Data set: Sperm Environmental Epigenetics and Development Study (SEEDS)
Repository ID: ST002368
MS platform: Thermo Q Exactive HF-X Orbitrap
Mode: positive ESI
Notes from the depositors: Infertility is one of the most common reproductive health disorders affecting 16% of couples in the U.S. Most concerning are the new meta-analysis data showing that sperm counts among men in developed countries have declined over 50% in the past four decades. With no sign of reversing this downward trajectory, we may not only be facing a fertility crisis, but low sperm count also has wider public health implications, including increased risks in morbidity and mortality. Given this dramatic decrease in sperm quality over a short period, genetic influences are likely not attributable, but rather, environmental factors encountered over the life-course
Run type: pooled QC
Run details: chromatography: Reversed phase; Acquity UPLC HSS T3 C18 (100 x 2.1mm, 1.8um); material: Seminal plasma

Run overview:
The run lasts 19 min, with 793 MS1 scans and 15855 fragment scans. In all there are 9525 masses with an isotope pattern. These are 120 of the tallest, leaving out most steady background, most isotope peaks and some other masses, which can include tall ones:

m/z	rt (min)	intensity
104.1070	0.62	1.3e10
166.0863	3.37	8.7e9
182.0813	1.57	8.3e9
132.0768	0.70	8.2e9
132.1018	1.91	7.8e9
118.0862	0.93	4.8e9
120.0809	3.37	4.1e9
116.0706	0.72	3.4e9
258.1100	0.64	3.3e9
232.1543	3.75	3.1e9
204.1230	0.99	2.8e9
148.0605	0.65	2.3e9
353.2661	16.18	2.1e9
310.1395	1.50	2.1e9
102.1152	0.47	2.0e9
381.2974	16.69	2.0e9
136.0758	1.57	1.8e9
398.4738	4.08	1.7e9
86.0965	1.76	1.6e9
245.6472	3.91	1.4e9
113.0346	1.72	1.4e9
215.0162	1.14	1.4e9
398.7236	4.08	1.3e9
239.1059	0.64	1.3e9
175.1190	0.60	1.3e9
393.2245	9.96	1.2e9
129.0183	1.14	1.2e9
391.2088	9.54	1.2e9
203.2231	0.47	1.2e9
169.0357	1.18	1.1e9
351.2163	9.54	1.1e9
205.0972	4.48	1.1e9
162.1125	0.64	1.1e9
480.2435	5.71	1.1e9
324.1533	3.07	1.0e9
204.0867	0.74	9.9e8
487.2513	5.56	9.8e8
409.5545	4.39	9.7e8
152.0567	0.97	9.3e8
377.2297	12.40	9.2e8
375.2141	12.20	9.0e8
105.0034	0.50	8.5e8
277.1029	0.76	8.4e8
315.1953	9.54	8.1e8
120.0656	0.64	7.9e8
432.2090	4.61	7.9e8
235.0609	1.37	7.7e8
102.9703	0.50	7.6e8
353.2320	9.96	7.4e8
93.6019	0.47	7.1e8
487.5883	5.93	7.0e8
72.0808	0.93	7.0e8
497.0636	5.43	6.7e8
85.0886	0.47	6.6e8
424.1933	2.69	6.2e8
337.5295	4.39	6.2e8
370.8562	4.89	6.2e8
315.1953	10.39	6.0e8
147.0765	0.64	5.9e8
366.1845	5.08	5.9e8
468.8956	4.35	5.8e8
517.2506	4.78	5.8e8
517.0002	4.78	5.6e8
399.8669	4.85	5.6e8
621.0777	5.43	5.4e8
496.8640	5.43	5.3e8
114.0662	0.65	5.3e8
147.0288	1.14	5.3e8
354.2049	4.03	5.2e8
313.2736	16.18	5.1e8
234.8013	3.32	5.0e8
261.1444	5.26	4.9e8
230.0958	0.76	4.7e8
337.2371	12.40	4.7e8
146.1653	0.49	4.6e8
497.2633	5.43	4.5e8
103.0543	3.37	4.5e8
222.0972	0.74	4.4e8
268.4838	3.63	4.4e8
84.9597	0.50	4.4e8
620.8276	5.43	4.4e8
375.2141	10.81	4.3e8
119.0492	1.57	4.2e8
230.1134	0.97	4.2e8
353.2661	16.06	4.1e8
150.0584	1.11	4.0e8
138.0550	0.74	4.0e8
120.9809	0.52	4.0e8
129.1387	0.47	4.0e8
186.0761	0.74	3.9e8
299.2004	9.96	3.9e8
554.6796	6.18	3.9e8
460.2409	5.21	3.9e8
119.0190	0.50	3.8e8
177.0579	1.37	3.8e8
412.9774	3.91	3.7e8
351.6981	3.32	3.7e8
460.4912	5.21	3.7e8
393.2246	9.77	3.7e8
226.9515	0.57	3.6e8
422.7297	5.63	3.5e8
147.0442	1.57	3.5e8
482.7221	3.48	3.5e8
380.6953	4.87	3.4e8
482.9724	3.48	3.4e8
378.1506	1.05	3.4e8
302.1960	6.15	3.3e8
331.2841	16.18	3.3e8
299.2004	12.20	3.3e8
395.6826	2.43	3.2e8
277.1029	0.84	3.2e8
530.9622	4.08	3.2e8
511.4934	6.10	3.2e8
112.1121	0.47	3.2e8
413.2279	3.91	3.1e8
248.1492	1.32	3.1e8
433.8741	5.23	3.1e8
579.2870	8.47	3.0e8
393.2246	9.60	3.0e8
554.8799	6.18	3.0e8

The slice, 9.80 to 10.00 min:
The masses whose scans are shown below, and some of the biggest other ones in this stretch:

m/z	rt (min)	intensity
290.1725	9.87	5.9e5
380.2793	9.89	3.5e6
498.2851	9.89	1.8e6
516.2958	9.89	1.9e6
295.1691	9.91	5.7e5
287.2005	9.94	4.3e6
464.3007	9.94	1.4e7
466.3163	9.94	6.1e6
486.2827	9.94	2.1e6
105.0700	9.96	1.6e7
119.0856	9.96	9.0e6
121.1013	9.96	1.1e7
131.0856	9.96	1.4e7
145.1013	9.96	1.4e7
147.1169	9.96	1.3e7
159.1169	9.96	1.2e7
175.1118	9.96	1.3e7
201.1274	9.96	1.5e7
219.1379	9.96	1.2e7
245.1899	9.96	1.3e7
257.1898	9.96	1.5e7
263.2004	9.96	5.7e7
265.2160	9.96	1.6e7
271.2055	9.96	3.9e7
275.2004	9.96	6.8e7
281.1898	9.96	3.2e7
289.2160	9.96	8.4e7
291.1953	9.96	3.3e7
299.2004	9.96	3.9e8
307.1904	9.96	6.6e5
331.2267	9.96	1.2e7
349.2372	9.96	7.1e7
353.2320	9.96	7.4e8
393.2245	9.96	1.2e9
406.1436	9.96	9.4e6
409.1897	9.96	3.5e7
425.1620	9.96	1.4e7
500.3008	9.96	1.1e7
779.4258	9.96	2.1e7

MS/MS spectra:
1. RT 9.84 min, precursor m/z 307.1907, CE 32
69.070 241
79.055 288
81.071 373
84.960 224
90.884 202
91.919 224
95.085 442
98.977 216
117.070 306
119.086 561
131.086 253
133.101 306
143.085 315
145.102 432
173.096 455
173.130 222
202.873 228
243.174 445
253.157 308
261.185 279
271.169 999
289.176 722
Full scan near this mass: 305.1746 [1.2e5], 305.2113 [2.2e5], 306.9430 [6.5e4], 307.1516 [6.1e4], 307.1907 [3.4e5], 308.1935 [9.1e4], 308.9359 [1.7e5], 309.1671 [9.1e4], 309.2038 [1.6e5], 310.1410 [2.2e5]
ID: The ion is C18H27O4+. Confidence 0.99.
Chance of each structure for C18H28O5 [M+H-H2O]+:
  CCC(O)C=CC1C(O)CC(=O)C1CC=CCCCCC(=O)O 14%
  none of these 86%
Peak assignments:
  69.070 C5H9+
  79.055 C6H7+
  81.071 C6H9+
  95.085 C7H11+
  117.070 C9H9+
  119.086 C9H11+
  131.086 C10H11+
  133.101 C10H13+
  143.085 C11H11+
  145.102 C11H13+
  173.096 C12H13O+
  243.174 C17H23O+
  261.185 C17H25O2+
  271.169 C18H23O2+

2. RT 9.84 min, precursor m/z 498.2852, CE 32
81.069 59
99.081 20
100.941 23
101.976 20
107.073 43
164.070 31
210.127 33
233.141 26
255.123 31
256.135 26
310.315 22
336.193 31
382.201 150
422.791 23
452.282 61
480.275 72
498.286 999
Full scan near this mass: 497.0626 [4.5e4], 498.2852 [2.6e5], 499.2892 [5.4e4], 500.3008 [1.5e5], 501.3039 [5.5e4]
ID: The ion is C29H40NO6+. Confidence 0.98.
Peak assignments:
  81.069 C6H9+
  99.081 C6H11O+
  107.073 C7H9N+•
  164.070 C9H10NO2+
  210.127 C15H16N+
  233.141 C14H19NO2+•
  255.123 C13H19O5+
  336.193 C19H28O5+•
  382.201 C23H28NO4+
  480.275 C29H38NO5+
  498.286 C29H40NO6+ precursor

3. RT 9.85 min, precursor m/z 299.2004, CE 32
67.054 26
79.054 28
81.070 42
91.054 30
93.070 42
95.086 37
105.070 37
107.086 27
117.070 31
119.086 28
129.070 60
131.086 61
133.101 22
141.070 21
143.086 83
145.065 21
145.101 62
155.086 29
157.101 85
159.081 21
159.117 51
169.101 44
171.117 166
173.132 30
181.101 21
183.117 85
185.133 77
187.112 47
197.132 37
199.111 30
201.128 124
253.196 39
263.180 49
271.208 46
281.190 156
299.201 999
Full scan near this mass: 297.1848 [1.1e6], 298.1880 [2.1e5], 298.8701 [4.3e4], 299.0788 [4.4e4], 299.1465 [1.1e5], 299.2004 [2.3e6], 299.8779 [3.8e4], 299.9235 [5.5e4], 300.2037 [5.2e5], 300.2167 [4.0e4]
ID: The ion is C20H27O2+. Confidence 1.00.
Peak assignments:
  67.054 C5H7+
  79.054 C6H7+
  81.070 C6H9+
  91.054 C7H7+
  93.070 C7H9+
  95.086 C7H11+
  105.070 C8H9+
  107.086 C8H11+
  117.070 C9H9+
  119.086 C9H11+
  129.070 C10H9+
  131.086 C10H11+
  133.101 C10H13+
  141.070 C11H9+
  143.086 C11H11+
  145.065 C10H9O+
  145.101 C11H13+
  155.086 C12H11+
  157.101 C12H13+
  159.081 C11H11O+
  159.117 C12H15+
  169.101 C13H13+
  171.117 C13H15+
  173.132 C13H17+
  181.101 C14H13+
  183.117 C14H15+
  185.133 C14H17+
  187.112 C13H15O+
  197.132 C15H17+
  199.111 C14H15O+
  201.128 C14H17O+
  253.196 C19H25+
  263.180 C20H23+
  281.190 C20H25O+
  299.201 C20H27O2+ precursor

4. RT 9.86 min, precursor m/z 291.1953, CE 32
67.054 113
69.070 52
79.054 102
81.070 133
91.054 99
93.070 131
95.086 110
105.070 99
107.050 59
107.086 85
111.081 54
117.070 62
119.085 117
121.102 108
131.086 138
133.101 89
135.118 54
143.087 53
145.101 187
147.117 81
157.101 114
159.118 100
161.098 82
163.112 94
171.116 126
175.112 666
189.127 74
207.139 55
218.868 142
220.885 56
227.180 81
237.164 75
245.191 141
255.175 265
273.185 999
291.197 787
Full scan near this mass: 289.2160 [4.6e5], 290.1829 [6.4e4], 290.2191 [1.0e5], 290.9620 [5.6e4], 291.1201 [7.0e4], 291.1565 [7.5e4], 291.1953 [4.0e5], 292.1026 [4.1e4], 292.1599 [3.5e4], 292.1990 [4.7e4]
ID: The ion is C18H27O3+. Confidence 1.00.
Peak assignments:
  67.054 C5H7+
  69.070 C5H9+
  79.054 C6H7+
  81.070 C6H9+
  91.054 C7H7+
  93.070 C7H9+
  95.086 C7H11+
  105.070 C8H9+
  107.050 C7H7O+
  107.086 C8H11+
  111.081 C7H11O+
  117.070 C9H9+
  119.085 C9H11+
  121.102 C9H13+
  131.086 C10H11+
  133.101 C10H13+
  145.101 C11H13+
  147.117 C11H15+
  157.101 C12H13+
  159.118 C12H15+
  163.112 C11H15O+
  171.116 C13H15+
  175.112 C12H15O+
  189.127 C13H17O+
  227.180 C17H23+
  237.164 C18H21+
  245.191 C17H25O+
  255.175 C18H23O+
  273.185 C18H25O2+
  291.197 C18H27O3+ precursor

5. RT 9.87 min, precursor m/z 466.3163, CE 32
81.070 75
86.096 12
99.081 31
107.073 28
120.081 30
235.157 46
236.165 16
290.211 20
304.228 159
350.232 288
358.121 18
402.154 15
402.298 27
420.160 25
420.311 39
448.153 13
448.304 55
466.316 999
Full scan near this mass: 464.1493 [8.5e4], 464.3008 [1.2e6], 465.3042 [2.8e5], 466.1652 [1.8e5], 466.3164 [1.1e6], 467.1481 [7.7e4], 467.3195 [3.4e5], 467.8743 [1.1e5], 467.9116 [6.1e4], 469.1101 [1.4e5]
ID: The ion is C26H44NO6+. Confidence 0.90.
Peak assignments:
  81.070 C6H9+
  86.096 C5H12N+
  99.081 C6H11O+
  120.081 C8H10N+
  235.157 C14H21NO2+•
  236.165 C14H22NO2+
  304.228 C19H30NO2+
  350.232 C20H32NO4+
  420.311 C25H42NO4+
  466.316 C26H44NO6+ precursor

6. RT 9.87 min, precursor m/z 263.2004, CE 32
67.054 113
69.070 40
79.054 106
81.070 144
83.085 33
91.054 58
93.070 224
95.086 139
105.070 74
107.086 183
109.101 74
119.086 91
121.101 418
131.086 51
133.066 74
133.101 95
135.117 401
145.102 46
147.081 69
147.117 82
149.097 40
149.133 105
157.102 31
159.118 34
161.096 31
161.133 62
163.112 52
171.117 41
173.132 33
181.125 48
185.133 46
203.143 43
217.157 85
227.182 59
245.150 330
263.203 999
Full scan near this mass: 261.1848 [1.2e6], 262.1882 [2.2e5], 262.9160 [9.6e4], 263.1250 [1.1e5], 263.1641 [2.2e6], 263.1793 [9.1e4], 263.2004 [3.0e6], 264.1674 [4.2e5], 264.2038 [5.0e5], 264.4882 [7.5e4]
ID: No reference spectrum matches. No confident formula. Losses from the precursor: C2H6O to 217.157. Small ions: 163.112 C11H15O+, 161.133 C12H17+, 149.133 C11H17+, 149.097 C10H13O+, 147.117 C11H15+, 145.102 C11H13+, 135.117 C10H15+, 133.101 C10H13+, 131.086 C10H11+, 121.101 C9H13+, 119.086 C9H11+, 109.101 C8H13+, 107.086 C8H11+, 105.070 C8H9+, 95.086 C7H11+, 93.070 C7H9+, 91.054 C7H7+, 83.085 C6H11+, 81.070 C6H9+, 79.054 C6H7+, 69.070 C5H9+, 67.054 C5H7+.

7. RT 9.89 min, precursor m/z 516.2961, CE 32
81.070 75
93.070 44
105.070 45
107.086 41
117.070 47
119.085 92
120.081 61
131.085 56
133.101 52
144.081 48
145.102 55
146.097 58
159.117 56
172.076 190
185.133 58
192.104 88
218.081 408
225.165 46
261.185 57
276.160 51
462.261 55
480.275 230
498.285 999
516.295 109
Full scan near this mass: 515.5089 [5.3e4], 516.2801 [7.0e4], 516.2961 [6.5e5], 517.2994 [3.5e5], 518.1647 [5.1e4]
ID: The ion is C29H42NO7+. Confidence 0.90.
Peak assignments:
  81.070 C6H9+
  93.070 C7H9+
  105.070 C8H9+
  107.086 C8H11+
  117.070 C9H9+
  119.085 C9H11+
  120.081 C8H10N+
  131.085 C10H11+
  133.101 C10H13+
  144.081 C10H10N+
  145.102 C11H13+
  146.097 C10H12N+
  159.117 C12H15+
  172.076 C11H10NO+
  185.133 C14H17+
  218.081 C12H12NO3+
  261.185 C17H25O2+
  276.160 C16H22NO3+
  480.275 C29H38NO5+
  498.285 C29H40NO6+
  516.295 C29H42NO7+ precursor

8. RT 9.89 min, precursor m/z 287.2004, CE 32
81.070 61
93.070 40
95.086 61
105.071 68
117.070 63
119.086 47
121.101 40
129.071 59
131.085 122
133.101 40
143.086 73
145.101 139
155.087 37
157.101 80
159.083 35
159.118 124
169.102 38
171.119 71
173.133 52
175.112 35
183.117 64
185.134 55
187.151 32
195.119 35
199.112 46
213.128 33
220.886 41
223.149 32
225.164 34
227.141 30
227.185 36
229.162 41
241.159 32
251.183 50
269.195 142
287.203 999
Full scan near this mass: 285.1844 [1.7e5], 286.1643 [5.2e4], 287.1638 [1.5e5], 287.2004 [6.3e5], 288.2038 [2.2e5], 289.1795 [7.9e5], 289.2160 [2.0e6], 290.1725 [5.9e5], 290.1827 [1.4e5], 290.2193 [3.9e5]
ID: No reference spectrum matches. No confident formula. Losses from the precursor: C2H6O to 241.159. Small ions: 145.101 C11H13+, 133.101 C10H13+, 131.085 C10H11+, 121.101 C9H13+, 119.086 C9H11+, 117.070 C9H9+, 105.071 C8H9+, 95.086 C7H11+, 93.070 C7H9+, 81.070 C6H9+.

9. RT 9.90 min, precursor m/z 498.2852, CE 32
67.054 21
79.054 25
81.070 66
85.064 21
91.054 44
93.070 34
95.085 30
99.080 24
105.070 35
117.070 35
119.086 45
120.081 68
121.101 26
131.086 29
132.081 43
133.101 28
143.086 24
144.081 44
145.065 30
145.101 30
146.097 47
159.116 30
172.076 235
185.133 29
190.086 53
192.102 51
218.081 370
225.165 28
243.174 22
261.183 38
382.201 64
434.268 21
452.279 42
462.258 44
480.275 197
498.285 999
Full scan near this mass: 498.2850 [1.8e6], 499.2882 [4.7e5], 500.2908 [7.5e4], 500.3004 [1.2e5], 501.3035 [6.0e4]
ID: Comes out with scan 7, whose fragments include this mass, so it may be a piece broken off in the ion source. Without that clue: The ion is C29H40NO6+. Confidence 0.98.
Peak assignments:
  67.054 C5H7+
  79.054 C6H7+
  81.070 C6H9+
  85.064 C5H9O+
  91.054 C7H7+
  93.070 C7H9+
  95.085 C7H11+
  99.080 C6H11O+
  105.070 C8H9+
  117.070 C9H9+
  119.086 C9H11+
  120.081 C8H10N+
  121.101 C9H13+
  131.086 C10H11+
  132.081 C9H10N+
  133.101 C10H13+
  143.086 C11H11+
  144.081 C10H10N+
  145.065 C10H9O+
  145.101 C11H13+
  146.097 C10H12N+
  159.116 C12H15+
  172.076 C11H10NO+
  185.133 C14H17+
  190.086 C11H12NO2+
  192.102 C11H14NO2+
  218.081 C12H12NO3+
  225.165 C17H21+
  243.174 C17H23O+
  382.201 C23H28NO4+
  452.279 C28H38NO4+
  480.275 C29H38NO5+
  498.285 C29H40NO6+ precursor

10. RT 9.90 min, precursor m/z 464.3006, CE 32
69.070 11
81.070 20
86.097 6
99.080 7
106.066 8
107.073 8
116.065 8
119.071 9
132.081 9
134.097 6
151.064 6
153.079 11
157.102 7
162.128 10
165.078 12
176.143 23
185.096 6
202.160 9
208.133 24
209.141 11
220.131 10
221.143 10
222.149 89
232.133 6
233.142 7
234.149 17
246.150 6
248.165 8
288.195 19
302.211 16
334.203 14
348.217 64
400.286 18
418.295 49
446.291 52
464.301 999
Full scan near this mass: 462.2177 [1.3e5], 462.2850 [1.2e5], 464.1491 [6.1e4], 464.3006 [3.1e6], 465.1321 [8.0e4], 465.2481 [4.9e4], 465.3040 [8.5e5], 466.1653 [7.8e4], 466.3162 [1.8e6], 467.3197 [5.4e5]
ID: The ion is C26H42NO6+. Confidence 0.99.
Peak assignments:
  69.070 C5H9+
  81.070 C6H9+
  86.097 C5H12N+
  99.080 C6H11O+
  106.066 C7H8N+
  119.071 C5H11O3+
  132.081 C9H10N+
  134.097 C9H12N+
  153.079 C8H11NO2+•
  157.102 C12H13+
  162.128 C11H16N+
  165.078 C9H11NO2+•
  176.143 C12H18N+
  185.096 C13H13O+
  202.160 C14H20N+
  208.133 C12H18NO2+
  209.141 C12H19NO2+•
  222.149 C13H20NO2+
  232.133 C14H18NO2+
  234.149 C14H20NO2+
  246.150 C15H20NO2+
  248.165 C15H22NO2+
  288.195 C18H26NO2+
  302.211 C19H28NO2+
  334.203 C19H28NO4+
  348.217 C20H30NO4+
  400.286 C25H38NO3+
  418.295 C25H40NO4+
  446.291 C26H40NO5+
  464.301 C26H42NO6+ precursor

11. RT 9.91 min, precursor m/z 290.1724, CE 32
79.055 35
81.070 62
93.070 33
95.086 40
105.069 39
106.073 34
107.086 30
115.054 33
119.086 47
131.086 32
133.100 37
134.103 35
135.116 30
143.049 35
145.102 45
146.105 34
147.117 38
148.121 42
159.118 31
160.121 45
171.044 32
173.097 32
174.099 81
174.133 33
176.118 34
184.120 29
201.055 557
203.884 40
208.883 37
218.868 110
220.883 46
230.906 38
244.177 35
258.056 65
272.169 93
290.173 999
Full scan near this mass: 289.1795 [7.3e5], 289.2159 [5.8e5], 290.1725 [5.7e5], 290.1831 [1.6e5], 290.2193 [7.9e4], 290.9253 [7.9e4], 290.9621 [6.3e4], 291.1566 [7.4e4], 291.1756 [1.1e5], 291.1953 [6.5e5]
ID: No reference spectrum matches. No confident formula. Small ions: 147.117 C11H15+, 119.086 C9H11+, 95.086 C7H11+, 93.070 C7H9+, 81.070 C6H9+.

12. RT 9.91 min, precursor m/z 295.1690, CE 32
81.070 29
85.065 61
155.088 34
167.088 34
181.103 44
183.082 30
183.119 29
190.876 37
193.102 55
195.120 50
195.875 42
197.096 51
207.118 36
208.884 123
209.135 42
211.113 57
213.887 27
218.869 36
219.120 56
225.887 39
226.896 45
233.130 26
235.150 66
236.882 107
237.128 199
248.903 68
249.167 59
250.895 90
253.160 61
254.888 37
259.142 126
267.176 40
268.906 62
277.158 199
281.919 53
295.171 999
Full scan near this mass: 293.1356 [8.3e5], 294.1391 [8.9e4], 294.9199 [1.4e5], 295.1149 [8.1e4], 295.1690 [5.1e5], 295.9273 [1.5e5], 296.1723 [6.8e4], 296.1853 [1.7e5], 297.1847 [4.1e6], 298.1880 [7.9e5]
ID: Tentative composition C20H23O2+.

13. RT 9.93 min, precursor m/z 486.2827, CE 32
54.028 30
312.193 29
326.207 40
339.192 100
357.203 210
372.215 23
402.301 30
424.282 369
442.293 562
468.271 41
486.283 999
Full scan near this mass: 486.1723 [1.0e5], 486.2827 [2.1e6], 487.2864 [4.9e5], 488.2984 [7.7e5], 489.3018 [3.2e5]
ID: Ion C26H41NNaO6+, likely [M+Na]+ of C26H41NO6; structure open. Confidence 0.83.
Peak assignments:
  312.193 C18H27NNaO2+
  357.203 C20H30NaO4+
  372.215 C20H31NNaO4+
  402.301 C25H40NO3+
  424.282 C25H39NNaO3+
  442.293 C25H41NNaO4+
  468.271 C26H39NNaO5+
  486.283 C26H41NNaO6+ precursor

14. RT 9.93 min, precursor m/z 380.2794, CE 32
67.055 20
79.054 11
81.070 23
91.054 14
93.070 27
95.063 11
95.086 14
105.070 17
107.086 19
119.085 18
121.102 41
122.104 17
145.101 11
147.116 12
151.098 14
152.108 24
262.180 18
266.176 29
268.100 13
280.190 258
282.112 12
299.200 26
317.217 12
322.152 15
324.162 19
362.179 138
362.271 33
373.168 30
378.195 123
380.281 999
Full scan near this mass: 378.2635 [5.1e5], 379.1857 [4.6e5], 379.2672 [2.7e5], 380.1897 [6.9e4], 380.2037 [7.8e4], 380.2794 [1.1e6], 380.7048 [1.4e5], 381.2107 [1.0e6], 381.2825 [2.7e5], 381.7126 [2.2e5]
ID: Tentative composition C22H38NO4+. A better scan would help confirm this. Confidence 0.85.
Peak assignments:
  67.055 C5H7+
  79.054 C6H7+
  81.070 C6H9+
  91.054 C7H7+
  93.070 C7H9+
  95.086 C7H11+
  105.070 C8H9+
  107.086 C8H11+
  119.085 C9H11+
  121.102 C9H13+
  145.101 C11H13+
  147.116 C11H15+
  152.108 C9H14NO+
  262.180 C16H24NO2+
  266.176 C15H24NO3+
  280.190 C16H26NO3+
  380.281 C22H38NO4+ precursor

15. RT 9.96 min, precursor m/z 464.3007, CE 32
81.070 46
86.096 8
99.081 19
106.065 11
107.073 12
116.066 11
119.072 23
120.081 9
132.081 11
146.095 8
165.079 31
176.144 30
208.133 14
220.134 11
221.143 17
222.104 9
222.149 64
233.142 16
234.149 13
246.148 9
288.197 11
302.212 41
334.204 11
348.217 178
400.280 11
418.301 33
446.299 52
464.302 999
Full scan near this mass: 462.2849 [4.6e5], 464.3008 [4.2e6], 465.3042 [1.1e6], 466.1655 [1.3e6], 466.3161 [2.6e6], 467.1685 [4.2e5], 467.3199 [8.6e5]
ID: Comes out with scan 13, and together they fit one molecule, C26H41NO6, as [M+Na]+ there and [M+H]+ here. That would make the ion C26H42NO6+.
Peak assignments:
  81.070 C6H9+
  86.096 C5H12N+
  99.081 C6H11O+
  106.065 C7H8N+
  119.072 C8H9N+•
  120.081 C8H10N+
  132.081 C9H10N+
  165.079 C9H11NO2+•
  176.144 C12H18N+
  208.133 C12H18NO2+
  220.134 C13H18NO2+
  222.149 C13H20NO2+
  234.149 C14H20NO2+
  246.148 C15H20NO2+
  302.212 C19H28NO2+
  348.217 C20H30NO4+
  464.302 C26H42NO6+ precursor

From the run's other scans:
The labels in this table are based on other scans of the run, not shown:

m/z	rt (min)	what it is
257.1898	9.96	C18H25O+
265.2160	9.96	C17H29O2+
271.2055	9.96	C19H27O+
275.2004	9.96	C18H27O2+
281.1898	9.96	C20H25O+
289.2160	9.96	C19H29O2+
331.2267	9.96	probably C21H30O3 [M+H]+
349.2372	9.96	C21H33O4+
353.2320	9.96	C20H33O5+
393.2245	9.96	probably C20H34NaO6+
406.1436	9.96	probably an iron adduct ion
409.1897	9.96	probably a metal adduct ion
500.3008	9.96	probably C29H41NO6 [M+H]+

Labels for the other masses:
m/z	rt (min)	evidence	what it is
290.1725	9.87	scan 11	unlabelled
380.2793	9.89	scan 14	tentatively C22H38NO4+
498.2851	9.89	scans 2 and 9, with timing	C29H40NO6+, probably an in-source fragment of the molecule that gives 516.2958 (C29H42NO7+)
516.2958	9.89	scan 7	C29H42NO7+
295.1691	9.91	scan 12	tentatively C20H23O2+
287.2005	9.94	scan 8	unlabelled
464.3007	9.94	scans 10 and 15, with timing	probably [M+H]+ of the molecule that gives 486.2827 (C26H41NO6)
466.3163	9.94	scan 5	C26H44NO6+
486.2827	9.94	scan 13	probably C26H41NO6 [M+Na]+
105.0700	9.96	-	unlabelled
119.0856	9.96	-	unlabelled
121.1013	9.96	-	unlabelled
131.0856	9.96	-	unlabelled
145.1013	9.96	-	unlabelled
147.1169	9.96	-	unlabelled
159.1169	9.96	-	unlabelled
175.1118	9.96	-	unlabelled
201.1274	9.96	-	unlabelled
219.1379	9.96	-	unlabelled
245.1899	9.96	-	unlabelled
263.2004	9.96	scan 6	unlabelled
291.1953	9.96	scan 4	C18H27O3+
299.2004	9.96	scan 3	C20H27O2+
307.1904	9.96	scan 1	C18H27O4+
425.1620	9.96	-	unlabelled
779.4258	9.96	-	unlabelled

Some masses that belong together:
- At 9.94 min, 2 masses probably come from one molecule, C26H41NO6: 486.2827 [M+Na]+ and 464.3007 [M+H]+.